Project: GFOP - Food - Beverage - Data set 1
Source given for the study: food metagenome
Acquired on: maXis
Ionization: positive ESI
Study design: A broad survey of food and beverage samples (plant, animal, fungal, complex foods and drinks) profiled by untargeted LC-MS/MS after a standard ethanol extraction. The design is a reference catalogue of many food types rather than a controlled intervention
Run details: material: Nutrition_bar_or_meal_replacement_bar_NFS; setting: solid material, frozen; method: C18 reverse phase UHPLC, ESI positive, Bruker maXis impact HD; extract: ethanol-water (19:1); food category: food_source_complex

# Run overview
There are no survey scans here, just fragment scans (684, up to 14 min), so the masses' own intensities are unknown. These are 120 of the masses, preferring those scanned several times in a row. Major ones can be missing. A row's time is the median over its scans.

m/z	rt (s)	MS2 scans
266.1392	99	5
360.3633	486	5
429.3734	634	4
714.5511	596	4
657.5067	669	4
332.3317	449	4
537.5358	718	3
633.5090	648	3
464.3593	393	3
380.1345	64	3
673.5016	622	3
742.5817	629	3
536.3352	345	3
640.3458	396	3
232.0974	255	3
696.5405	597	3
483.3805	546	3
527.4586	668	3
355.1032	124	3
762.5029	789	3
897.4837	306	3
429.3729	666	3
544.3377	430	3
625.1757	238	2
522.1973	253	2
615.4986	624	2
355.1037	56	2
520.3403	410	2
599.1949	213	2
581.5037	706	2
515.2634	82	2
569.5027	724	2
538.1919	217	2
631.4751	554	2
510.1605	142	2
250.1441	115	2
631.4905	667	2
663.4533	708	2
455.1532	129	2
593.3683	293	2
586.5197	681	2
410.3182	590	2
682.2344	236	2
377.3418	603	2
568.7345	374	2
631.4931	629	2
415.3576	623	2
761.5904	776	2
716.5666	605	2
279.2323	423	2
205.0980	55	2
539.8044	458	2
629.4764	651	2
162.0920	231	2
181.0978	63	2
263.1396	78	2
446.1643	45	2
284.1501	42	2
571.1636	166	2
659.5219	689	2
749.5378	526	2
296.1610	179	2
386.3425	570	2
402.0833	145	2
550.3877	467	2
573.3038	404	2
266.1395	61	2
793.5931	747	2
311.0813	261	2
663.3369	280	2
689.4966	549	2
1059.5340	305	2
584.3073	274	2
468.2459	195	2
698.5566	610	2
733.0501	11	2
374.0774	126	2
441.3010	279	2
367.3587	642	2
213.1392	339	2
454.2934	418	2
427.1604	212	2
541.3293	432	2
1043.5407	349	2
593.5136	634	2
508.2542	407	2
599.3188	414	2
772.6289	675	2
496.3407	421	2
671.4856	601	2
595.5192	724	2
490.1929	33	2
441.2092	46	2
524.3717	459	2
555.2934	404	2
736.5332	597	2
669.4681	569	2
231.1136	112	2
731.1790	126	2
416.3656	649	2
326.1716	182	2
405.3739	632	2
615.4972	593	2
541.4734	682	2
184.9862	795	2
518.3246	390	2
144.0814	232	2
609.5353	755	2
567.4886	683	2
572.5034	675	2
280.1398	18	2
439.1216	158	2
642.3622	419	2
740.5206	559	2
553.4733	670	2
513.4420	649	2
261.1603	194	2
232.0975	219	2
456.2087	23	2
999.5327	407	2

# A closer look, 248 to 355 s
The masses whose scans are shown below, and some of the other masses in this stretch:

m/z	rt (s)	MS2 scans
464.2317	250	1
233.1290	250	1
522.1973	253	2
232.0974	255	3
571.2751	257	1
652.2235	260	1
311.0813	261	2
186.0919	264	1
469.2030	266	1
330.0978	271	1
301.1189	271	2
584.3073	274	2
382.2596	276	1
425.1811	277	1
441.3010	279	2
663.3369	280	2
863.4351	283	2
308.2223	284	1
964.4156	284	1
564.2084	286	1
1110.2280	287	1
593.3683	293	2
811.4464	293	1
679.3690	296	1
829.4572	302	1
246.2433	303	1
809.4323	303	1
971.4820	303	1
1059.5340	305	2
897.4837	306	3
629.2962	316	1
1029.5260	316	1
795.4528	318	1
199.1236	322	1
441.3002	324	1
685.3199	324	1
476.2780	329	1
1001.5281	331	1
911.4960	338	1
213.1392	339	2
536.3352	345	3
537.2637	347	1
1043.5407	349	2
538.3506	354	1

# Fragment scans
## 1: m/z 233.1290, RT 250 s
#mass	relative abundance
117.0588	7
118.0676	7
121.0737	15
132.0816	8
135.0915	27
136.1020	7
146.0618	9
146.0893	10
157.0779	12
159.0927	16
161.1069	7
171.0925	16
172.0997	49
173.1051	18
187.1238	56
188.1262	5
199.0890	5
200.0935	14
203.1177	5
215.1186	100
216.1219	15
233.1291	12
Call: Ion C13H17N2O2+, likely [M+H]+ of C13H16N2O2; structure open. Estimated probability 0.96.
Peak formulas, by exact mass: m/z 233.1291 C13H17N2O2+ precursor; m/z 215.1186 C13H15N2O+ loss of H2O; m/z 187.1238 C12H15N2+ loss of CH2O2; m/z 172.0997 C11H12N2+•; m/z 171.0925 C11H11N2+ loss of C2H6O2; m/z 159.0927 C10H11N2+ loss of C3H6O2; m/z 135.0915 C8H11N2+ loss of C5H6O2; m/z 132.0816 C9H10N+
Ranked candidates for C13H16N2O2 [M+H]+: Cc1nc(C)c(Cc2ccc(CO)o2)nc1C (in silico) 0.12; 1-(furan-2-yl)-2-(3,5,6-trimethylpyrazin-2-yl)ethanol, Cc1nc(C)c(CC(O)c2ccco2)nc1C 0.04; not listed 0.84

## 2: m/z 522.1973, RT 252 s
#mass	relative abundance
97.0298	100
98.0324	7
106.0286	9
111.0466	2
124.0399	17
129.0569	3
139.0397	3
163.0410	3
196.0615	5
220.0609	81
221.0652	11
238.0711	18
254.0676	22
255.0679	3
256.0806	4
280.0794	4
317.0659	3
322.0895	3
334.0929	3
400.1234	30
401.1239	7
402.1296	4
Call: Ion C25H32NO11+, likely [M+H]+ of C25H31NO11; structure open. Estimated probability 0.96.
Peak formulas, by exact mass: m/z 254.0676 C11H12NO6+; m/z 238.0711 C11H12NO5+; m/z 220.0609 C11H10NO4+; m/z 196.0615 C9H10NO4+; m/z 124.0399 C6H6NO2+; m/z 106.0286 C6H4NO+; m/z 97.0298 C5H5O2+
Ranked candidates for C25H31NO11 [M+H]+: O=C(OCC1(O)COC(OC2C(OCCc3ccccc3)OC(CO)C(O)C2O)C1O)c1cccnc1 (in silico) 0.17; not listed 0.83

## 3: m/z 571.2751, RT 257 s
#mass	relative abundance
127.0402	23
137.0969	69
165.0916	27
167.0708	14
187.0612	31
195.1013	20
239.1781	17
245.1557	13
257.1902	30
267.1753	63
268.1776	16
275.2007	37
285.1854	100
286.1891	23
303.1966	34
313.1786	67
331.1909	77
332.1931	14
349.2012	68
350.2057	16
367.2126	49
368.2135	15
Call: Ion C28H43O12+, likely [M+H]+ of C28H42O12; structure open. Estimated probability 0.95.
Peak formulas, by exact mass: m/z 367.2126 C20H31O6+; m/z 349.2012 C20H29O5+; m/z 331.1909 C20H27O4+; m/z 303.1966 C19H27O3+; m/z 285.1854 C19H25O2+; m/z 275.2007 C18H27O2+; m/z 267.1753 C19H23O+; m/z 257.1902 C18H25O+; m/z 245.1557 C16H21O2+; m/z 187.0612 C8H11O5+; m/z 167.0708 C9H11O3+; m/z 165.0916 C10H13O2+; m/z 137.0969 C9H13O+; m/z 127.0402 C6H7O3+

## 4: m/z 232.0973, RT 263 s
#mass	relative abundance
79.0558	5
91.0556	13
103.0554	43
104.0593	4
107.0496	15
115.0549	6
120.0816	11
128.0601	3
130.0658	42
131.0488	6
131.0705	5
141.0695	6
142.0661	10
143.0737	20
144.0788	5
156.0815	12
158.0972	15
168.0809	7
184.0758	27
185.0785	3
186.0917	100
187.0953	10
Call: Ion C13H14NO3+, likely [M+H]+ of C13H13NO3; structure open. Estimated probability 0.92.
Peak formulas, by exact mass: m/z 186.0917 C12H12NO+ loss of CH2O2; m/z 184.0758 C12H10NO+ loss of CH4O2; m/z 168.0809 C12H10N+ loss of CH2O2 + H2O; m/z 158.0972 C11H12N+ loss of C2H2O3; m/z 156.0815 C11H10N+ loss of C2H4O3; m/z 143.0737 C10H9N+•; m/z 142.0661 C10H8N+ loss of C3H6O3; m/z 131.0488 C9H7O+; m/z 130.0658 C9H8N+; m/z 120.0816 C8H10N+; m/z 115.0549 C9H7+; m/z 107.0496 C7H7O+; m/z 103.0554 C8H7+; m/z 91.0556 C7H7+
Ranked candidates for C13H13NO3 [M+H]+: 2-(furan-2-ylamino)-3-phenylpropanoic acid, O=C(O)C(Cc1ccccc1)Nc1ccco1 0.14; O=C(O)C(Cc1ccccc1)N1CC=CC1=O (in silico) 0.14; 2-(but-3-ynoylamino)-3-phenylpropanoic acid, C#CCC(=O)NC(Cc1ccccc1)C(=O)O 0.03; not listed 0.69

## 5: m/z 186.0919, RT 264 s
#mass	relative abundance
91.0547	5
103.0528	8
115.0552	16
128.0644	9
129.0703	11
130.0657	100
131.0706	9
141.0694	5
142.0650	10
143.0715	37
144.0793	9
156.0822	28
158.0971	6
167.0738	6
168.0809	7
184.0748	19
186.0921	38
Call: Ion C12H12NO+, likely [M+H]+ of C12H11NO; structure open. Estimated probability 0.86.
Peak formulas, by exact mass: m/z 186.0921 C12H12NO+ precursor; m/z 168.0809 C12H10N+ loss of H2O; m/z 158.0971 C11H12N+ loss of CO; m/z 156.0822 C11H10N+ loss of CH2O; m/z 142.0650 C10H8N+ loss of C2H4O; m/z 130.0657 C9H8N+ loss of C3H4O; m/z 129.0703 C10H9+ loss of C2H3NO; m/z 115.0552 C9H7+ loss of C3H5NO; m/z 91.0547 C7H7+ loss of C5H5NO

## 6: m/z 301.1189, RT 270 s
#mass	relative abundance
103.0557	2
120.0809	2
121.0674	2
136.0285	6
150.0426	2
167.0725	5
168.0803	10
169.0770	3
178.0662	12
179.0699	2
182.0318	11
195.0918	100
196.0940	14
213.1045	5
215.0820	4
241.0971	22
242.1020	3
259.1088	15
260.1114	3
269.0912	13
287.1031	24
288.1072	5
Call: Ion C16H17N2O4+, likely [M+H]+ of C16H16N2O4; structure open. Estimated probability 0.99. Likely class: Carboxylic acids and derivatives.
Peak formulas, by exact mass: m/z 287.1031 C15H15N2O4+ loss of CH2; m/z 259.1088 C14H15N2O3+ loss of C2H2O; m/z 241.0971 C14H13N2O2+ loss of C2H4O2; m/z 195.0918 C13H11N2+; m/z 178.0662 C13H8N+
Ranked candidates for C16H16N2O4 [M+H]+: COC(=O)c1ccc(NC(Cc2ccccc2)C(=O)O)cn1 (in silico) 0.22; not listed 0.78

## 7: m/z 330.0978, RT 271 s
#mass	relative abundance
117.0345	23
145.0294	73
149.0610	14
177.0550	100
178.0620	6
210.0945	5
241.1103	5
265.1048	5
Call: Composition C17H16NO6+; not identified further. Estimated probability 1.00.
Peak formulas, by exact mass: m/z 177.0550 C10H9O3+; m/z 149.0610 C9H9O2+; m/z 145.0294 C9H5O2+; m/z 117.0345 C8H5O+

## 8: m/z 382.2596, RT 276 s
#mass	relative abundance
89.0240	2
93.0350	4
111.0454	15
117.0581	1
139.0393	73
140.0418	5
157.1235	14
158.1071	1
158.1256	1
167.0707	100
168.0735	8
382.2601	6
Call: Tentative composition C21H36NO5+. Estimated probability 0.72.
Peak formulas, by exact mass: m/z 382.2601 C21H36NO5+ precursor; m/z 167.0707 C9H11O3+; m/z 157.1235 C9H17O2+; m/z 139.0393 C7H7O3+; m/z 111.0454 C6H7O2+

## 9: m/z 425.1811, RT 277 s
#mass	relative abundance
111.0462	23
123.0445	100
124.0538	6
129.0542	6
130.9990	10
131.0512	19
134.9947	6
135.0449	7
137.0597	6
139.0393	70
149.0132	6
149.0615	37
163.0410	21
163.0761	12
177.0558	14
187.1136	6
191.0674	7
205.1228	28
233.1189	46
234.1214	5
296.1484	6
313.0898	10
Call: Tentative composition C21H29O9+. Estimated probability 0.74.
Peak formulas, by exact mass: m/z 233.1189 C14H17O3+; m/z 205.1228 C13H17O2+; m/z 177.0558 C10H9O3+; m/z 163.0761 C10H11O2+; m/z 139.0393 C7H7O3+; m/z 137.0597 C8H9O2+; m/z 135.0449 C8H7O2+; m/z 130.9990 C4H3O5+; m/z 129.0542 C6H9O3+; m/z 123.0445 C7H7O2+

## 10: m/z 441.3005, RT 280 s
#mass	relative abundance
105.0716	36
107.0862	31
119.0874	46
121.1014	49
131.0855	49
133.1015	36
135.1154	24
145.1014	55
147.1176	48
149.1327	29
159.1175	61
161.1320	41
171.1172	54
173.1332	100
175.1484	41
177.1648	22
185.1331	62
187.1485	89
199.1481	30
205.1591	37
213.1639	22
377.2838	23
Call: Composition C28H41O4+; not identified further. Estimated probability 1.00.
Peak formulas, by exact mass: m/z 213.1639 C16H21+; m/z 205.1591 C14H21O+; m/z 199.1481 C15H19+; m/z 187.1485 C14H19+; m/z 185.1331 C14H17+; m/z 177.1648 C13H21+; m/z 175.1484 C13H19+; m/z 173.1332 C13H17+; m/z 171.1172 C13H15+; m/z 159.1175 C12H15+; m/z 149.1327 C11H17+; m/z 147.1176 C11H15+; m/z 145.1014 C11H13+; m/z 133.1015 C10H13+; m/z 131.0855 C10H11+; m/z 121.1014 C9H13+; m/z 107.0862 C8H11+

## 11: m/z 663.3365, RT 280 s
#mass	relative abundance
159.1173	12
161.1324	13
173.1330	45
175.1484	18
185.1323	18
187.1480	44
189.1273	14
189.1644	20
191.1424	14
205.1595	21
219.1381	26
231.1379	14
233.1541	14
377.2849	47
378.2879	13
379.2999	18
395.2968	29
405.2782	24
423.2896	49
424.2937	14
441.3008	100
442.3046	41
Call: Small ions: 173.1330 C13H17+, 159.1173 C12H15+. No formula scored well. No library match.

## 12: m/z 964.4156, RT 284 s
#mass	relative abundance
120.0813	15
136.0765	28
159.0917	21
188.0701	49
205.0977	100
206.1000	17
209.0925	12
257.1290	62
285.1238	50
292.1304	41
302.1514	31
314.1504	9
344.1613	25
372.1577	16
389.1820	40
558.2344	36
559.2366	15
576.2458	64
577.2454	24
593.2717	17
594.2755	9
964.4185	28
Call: Small ions: 159.0917 C10H11N2+, 136.0765 C8H10NO+, 120.0813 C8H10N+. No formula scored well. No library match.

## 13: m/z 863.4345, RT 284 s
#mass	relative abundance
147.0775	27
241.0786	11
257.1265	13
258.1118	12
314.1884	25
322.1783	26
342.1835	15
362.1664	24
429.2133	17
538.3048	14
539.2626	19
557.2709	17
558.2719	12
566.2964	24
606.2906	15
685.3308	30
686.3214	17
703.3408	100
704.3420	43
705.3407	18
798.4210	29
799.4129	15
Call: Small ions: 147.0775 C5H11N2O3+. No formula scored well. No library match.

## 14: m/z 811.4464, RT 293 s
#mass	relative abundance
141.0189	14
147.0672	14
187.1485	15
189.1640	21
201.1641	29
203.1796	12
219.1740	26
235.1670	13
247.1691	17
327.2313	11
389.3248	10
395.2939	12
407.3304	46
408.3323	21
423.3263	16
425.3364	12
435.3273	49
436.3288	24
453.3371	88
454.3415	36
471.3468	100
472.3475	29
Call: Ion C42H67O15+, likely [M+H]+ of C42H66O15; structure open. Estimated probability 0.95. Likely class: Prenol lipids.
Peak formulas, by exact mass: m/z 471.3468 C30H47O4+; m/z 453.3371 C30H45O3+; m/z 435.3273 C30H43O2+; m/z 423.3263 C29H43O2+; m/z 203.1796 C15H23+; m/z 201.1641 C15H21+; m/z 189.1640 C14H21+; m/z 187.1485 C14H19+; m/z 141.0189 C6H5O4+

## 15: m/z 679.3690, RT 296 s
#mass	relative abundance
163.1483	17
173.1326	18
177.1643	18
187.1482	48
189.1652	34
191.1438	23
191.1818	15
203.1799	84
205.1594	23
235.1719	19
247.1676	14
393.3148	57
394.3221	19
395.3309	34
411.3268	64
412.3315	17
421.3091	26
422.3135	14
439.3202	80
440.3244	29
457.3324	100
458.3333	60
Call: Ion C36H55O12+, likely [M+H]+ of C36H54O12; structure open. Estimated probability 0.93.
Peak formulas, by exact mass: m/z 457.3324 C29H45O4+; m/z 411.3268 C28H43O2+; m/z 395.3309 C28H43O+; m/z 205.1594 C14H21O+; m/z 203.1799 C15H23+; m/z 191.1438 C13H19O+; m/z 189.1652 C14H21+; m/z 187.1482 C14H19+; m/z 177.1643 C13H21+; m/z 173.1326 C13H17+; m/z 163.1483 C12H19+

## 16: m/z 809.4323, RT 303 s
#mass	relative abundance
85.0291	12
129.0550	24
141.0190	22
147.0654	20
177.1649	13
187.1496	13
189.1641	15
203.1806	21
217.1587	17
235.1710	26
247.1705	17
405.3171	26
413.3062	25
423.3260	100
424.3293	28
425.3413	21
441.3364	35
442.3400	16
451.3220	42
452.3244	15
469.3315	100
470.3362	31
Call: Tentative composition C42H65O15+. Estimated probability 0.86.
Peak formulas, by exact mass: m/z 469.3315 C30H45O4+; m/z 451.3220 C30H43O3+; m/z 441.3364 C29H45O3+; m/z 425.3413 C29H45O2+; m/z 423.3260 C29H43O2+; m/z 413.3062 C27H41O3+; m/z 405.3171 C29H41O+; m/z 247.1705 C16H23O2+; m/z 235.1710 C15H23O2+; m/z 217.1587 C15H21O+; m/z 203.1806 C15H23+; m/z 189.1641 C14H21+; m/z 187.1496 C14H19+; m/z 177.1649 C13H21+; m/z 147.0654 C6H11O4+; m/z 141.0190 C6H5O4+; m/z 129.0550 C6H9O3+; m/z 85.0291 C4H5O2+

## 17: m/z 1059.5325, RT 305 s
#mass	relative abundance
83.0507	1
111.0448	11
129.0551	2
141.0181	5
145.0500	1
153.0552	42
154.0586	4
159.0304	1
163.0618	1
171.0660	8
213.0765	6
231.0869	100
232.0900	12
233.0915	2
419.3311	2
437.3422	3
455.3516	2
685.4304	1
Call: Composition C52H83O22+; not identified further. Estimated probability 0.99.
Peak formulas, by exact mass: m/z 231.0869 C10H15O6+; m/z 213.0765 C10H13O5+; m/z 171.0660 C8H11O4+; m/z 153.0552 C8H9O3+; m/z 141.0181 C6H5O4+; m/z 111.0448 C6H7O2+

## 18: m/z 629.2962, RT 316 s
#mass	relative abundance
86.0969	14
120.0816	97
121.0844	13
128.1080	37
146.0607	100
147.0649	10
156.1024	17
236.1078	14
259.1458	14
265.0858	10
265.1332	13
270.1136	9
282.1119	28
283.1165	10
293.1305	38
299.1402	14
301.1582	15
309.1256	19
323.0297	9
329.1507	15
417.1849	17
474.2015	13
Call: Small ions: 128.1080 C7H14NO+, 120.0816 C8H10N+, 86.0969 C5H12N+. No formula scored well. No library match.

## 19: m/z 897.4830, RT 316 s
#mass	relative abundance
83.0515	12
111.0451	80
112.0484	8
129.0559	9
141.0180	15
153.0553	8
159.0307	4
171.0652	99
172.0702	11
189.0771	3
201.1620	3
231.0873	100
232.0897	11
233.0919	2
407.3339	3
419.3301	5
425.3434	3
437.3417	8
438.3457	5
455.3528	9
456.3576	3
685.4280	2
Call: Composition C46H73O17+; not identified further. Estimated probability 0.92.
Peak formulas, by exact mass: m/z 455.3528 C30H47O3+; m/z 437.3417 C30H45O2+; m/z 231.0873 C10H15O6+; m/z 171.0652 C8H11O4+; m/z 153.0553 C8H9O3+; m/z 141.0180 C6H5O4+; m/z 129.0559 C6H9O3+; m/z 111.0451 C6H7O2+

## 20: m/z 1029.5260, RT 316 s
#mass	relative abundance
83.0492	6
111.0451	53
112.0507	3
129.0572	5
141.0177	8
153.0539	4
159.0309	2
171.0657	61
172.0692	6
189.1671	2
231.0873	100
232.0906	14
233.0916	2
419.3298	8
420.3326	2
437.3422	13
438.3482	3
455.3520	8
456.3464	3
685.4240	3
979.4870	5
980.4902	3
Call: Composition C51H81O21+; not identified further. Estimated probability 0.98.
Peak formulas, by exact mass: m/z 455.3520 C30H47O3+; m/z 437.3422 C30H45O2+; m/z 231.0873 C10H15O6+; m/z 171.0657 C8H11O4+; m/z 111.0451 C6H7O2+; m/z 83.0492 C5H7O+
Ranked candidates for C51H80O21 [M+H]+: CC(=O)OC1C(C)OC(OC2C(O)C3(C)CCC4(C)C(=CCC5C6(C)CCC(OC7OC(C(=O)O)C(O)C(O)C7OC7OCC(O)C(O)C7O)C(C)(CO)C6CCC54C)C3CC2(C)CO)C(O)C1OC(C)=O (in silico) 0.12; CC(=O)OC1C(C)OC(OC2C(O)C3(C)CCC4(C)C(=CCC5C6(C)CCC(OC7OC(C(=O)O)C(O)C(O)C7OC7OCC(O)C(O)C7O)C(C)(CO)C6CCC54C)C3CC2(C)CO)C(OC(C)=O)C1O 0.07; CC(=O)OC1C(OC2C(O)C3(C)CCC4(C)C(=CCC5C6(C)CCC(OC7OC(C(=O)O)C(O)C(O)C7OC7OCC(O)C(O)C7O)C(C)(CO)C6CCC54C)C3CC2(C)CO)OC(C)C(O)C1OC(C)=O (in silico) 0.04; not listed 0.77

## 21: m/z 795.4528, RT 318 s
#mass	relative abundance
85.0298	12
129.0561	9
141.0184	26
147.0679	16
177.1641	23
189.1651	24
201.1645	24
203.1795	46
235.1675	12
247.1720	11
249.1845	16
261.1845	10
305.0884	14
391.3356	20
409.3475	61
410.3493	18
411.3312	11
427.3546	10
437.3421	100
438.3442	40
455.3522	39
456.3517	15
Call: Ion C42H67O14+, likely [M+H]+ of C42H66O14; structure open. Estimated probability 0.93. Likely class: Prenol lipids.
Peak formulas, by exact mass: m/z 455.3522 C30H47O3+; m/z 437.3421 C30H45O2+; m/z 409.3475 C29H45O+; m/z 305.0884 C12H17O9+; m/z 203.1795 C15H23+; m/z 201.1645 C15H21+; m/z 189.1651 C14H21+; m/z 177.1641 C13H21+; m/z 141.0184 C6H5O4+; m/z 129.0561 C6H9O3+

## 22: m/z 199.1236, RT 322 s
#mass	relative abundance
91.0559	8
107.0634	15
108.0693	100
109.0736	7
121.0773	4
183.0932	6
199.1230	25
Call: Ion C13H15N2+, likely [M+H]+ of C13H14N2; structure open. Estimated probability 1.00.
Peak formulas, by exact mass: m/z 199.1230 C13H15N2+ precursor; m/z 183.0932 C12H11N2+ loss of CH4; m/z 121.0773 C7H9N2+ loss of C6H6; m/z 108.0693 C6H8N2+•

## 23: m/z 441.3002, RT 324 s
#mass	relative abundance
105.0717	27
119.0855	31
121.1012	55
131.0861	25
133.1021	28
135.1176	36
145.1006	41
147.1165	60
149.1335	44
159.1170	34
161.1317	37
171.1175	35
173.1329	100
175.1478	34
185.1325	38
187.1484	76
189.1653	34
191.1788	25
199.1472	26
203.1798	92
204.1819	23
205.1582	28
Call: Ion C28H41O4+, likely [M+H]+ of C28H40O4; structure open. Estimated probability 0.86.
Peak formulas, by exact mass: m/z 203.1798 C15H23+; m/z 189.1653 C14H21+; m/z 187.1484 C14H19+; m/z 185.1325 C14H17+; m/z 173.1329 C13H17+; m/z 171.1175 C13H15+; m/z 159.1170 C12H15+; m/z 149.1335 C11H17+; m/z 147.1165 C11H15+; m/z 135.1176 C10H15+; m/z 133.1021 C10H13+; m/z 131.0861 C10H11+; m/z 121.1012 C9H13+; m/z 119.0855 C9H11+

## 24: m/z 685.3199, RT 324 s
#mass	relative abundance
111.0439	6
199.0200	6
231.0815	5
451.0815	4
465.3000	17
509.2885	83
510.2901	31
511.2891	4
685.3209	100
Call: Tentative composition C35H50NaO12+. Estimated probability 0.88.
Peak formulas, by exact mass: m/z 685.3209 C35H50NaO12+ precursor; m/z 511.2891 C25H44NaO9+; m/z 509.2885 C29H42NaO6+; m/z 231.0815 C17H11O+; m/z 111.0439 C6H7O2+

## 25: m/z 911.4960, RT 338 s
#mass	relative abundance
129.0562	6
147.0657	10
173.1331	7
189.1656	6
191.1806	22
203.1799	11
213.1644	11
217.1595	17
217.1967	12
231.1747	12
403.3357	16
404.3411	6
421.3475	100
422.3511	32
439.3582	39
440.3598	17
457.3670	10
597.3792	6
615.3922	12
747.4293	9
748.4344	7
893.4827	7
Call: Small ions: 173.1331 C13H17+. No formula scored well. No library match.

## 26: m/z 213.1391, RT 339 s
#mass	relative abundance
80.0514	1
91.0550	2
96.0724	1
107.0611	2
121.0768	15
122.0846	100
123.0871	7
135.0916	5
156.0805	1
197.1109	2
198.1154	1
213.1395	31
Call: Ion C14H17N2+, likely [M+H]+ of C14H16N2; structure open. Estimated probability 1.00.
Peak formulas, by exact mass: m/z 213.1395 C14H17N2+ precursor; m/z 135.0916 C8H11N2+ loss of C6H6; m/z 122.0846 C7H10N2+•; m/z 121.0768 C7H9N2+ loss of C7H8
Ranked candidates for C14H16N2 [M+H]+: 3,5-dimethyl-2-(2-phenylethyl)pyrazine, Cc1cnc(CCc2ccccc2)c(C)n1 0.09; 2,5-dimethyl-3-(2-phenylethyl)pyrazine, Cc1cnc(C)c(CCc2ccccc2)n1 (in silico) 0.03; not listed 0.88

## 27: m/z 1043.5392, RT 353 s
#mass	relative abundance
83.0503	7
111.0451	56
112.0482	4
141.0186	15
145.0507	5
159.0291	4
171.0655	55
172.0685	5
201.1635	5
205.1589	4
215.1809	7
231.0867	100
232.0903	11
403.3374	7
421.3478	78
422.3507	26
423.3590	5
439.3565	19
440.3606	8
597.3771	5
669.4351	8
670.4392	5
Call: Ion C52H83O21+, likely [M+H]+ of C52H82O21; structure open. Estimated probability 0.97. Likely class: Prenol lipids.
Peak formulas, by exact mass: m/z 421.3478 C30H45O+; m/z 403.3374 C30H43+; m/z 231.0867 C10H15O6+; m/z 215.1809 C16H23+; m/z 171.0655 C8H11O4+; m/z 159.0291 C6H7O5+; m/z 145.0507 C6H9O4+; m/z 141.0186 C6H5O4+; m/z 111.0451 C6H7O2+; m/z 83.0503 C5H7O+

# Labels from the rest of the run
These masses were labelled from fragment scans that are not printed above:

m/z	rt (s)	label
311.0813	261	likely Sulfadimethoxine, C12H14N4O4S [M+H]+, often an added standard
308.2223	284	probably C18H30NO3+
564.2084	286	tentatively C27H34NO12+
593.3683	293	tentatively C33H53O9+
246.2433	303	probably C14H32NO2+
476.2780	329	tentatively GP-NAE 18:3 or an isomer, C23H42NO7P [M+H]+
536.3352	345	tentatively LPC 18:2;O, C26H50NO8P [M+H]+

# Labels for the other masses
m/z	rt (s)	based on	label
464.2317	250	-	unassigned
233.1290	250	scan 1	probably C13H16N2O2 [M+H]+
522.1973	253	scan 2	probably C25H31NO11 [M+H]+
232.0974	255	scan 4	probably C13H13NO3 [M+H]+
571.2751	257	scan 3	probably C28H42O12 [M+H]+
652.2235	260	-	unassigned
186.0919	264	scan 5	probably C12H11NO [M+H]+
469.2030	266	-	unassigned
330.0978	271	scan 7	C17H16NO6+
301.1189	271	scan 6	probably C16H16N2O4 [M+H]+
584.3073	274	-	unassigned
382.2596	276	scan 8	tentatively C21H36NO5+
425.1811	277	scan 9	tentatively C21H29O9+
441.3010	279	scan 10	C28H41O4+
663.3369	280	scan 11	unassigned
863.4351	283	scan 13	unassigned
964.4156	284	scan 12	unassigned
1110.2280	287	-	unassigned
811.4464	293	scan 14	probably C42H66O15 [M+H]+
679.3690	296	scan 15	probably C36H54O12 [M+H]+
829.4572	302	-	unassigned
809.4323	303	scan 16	tentatively C42H65O15+
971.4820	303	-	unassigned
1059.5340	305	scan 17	C52H83O22+
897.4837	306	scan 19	C46H73O17+
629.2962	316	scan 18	unassigned
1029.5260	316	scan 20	C51H81O21+
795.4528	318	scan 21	probably C42H66O14 [M+H]+
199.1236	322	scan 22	probably C13H14N2 [M+H]+
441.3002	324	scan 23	probably C28H40O4 [M+H]+
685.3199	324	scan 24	tentatively C35H50NaO12+
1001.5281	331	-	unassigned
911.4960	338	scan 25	unassigned
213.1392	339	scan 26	probably C14H16N2 [M+H]+
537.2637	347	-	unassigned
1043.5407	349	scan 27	probably C52H82O21 [M+H]+
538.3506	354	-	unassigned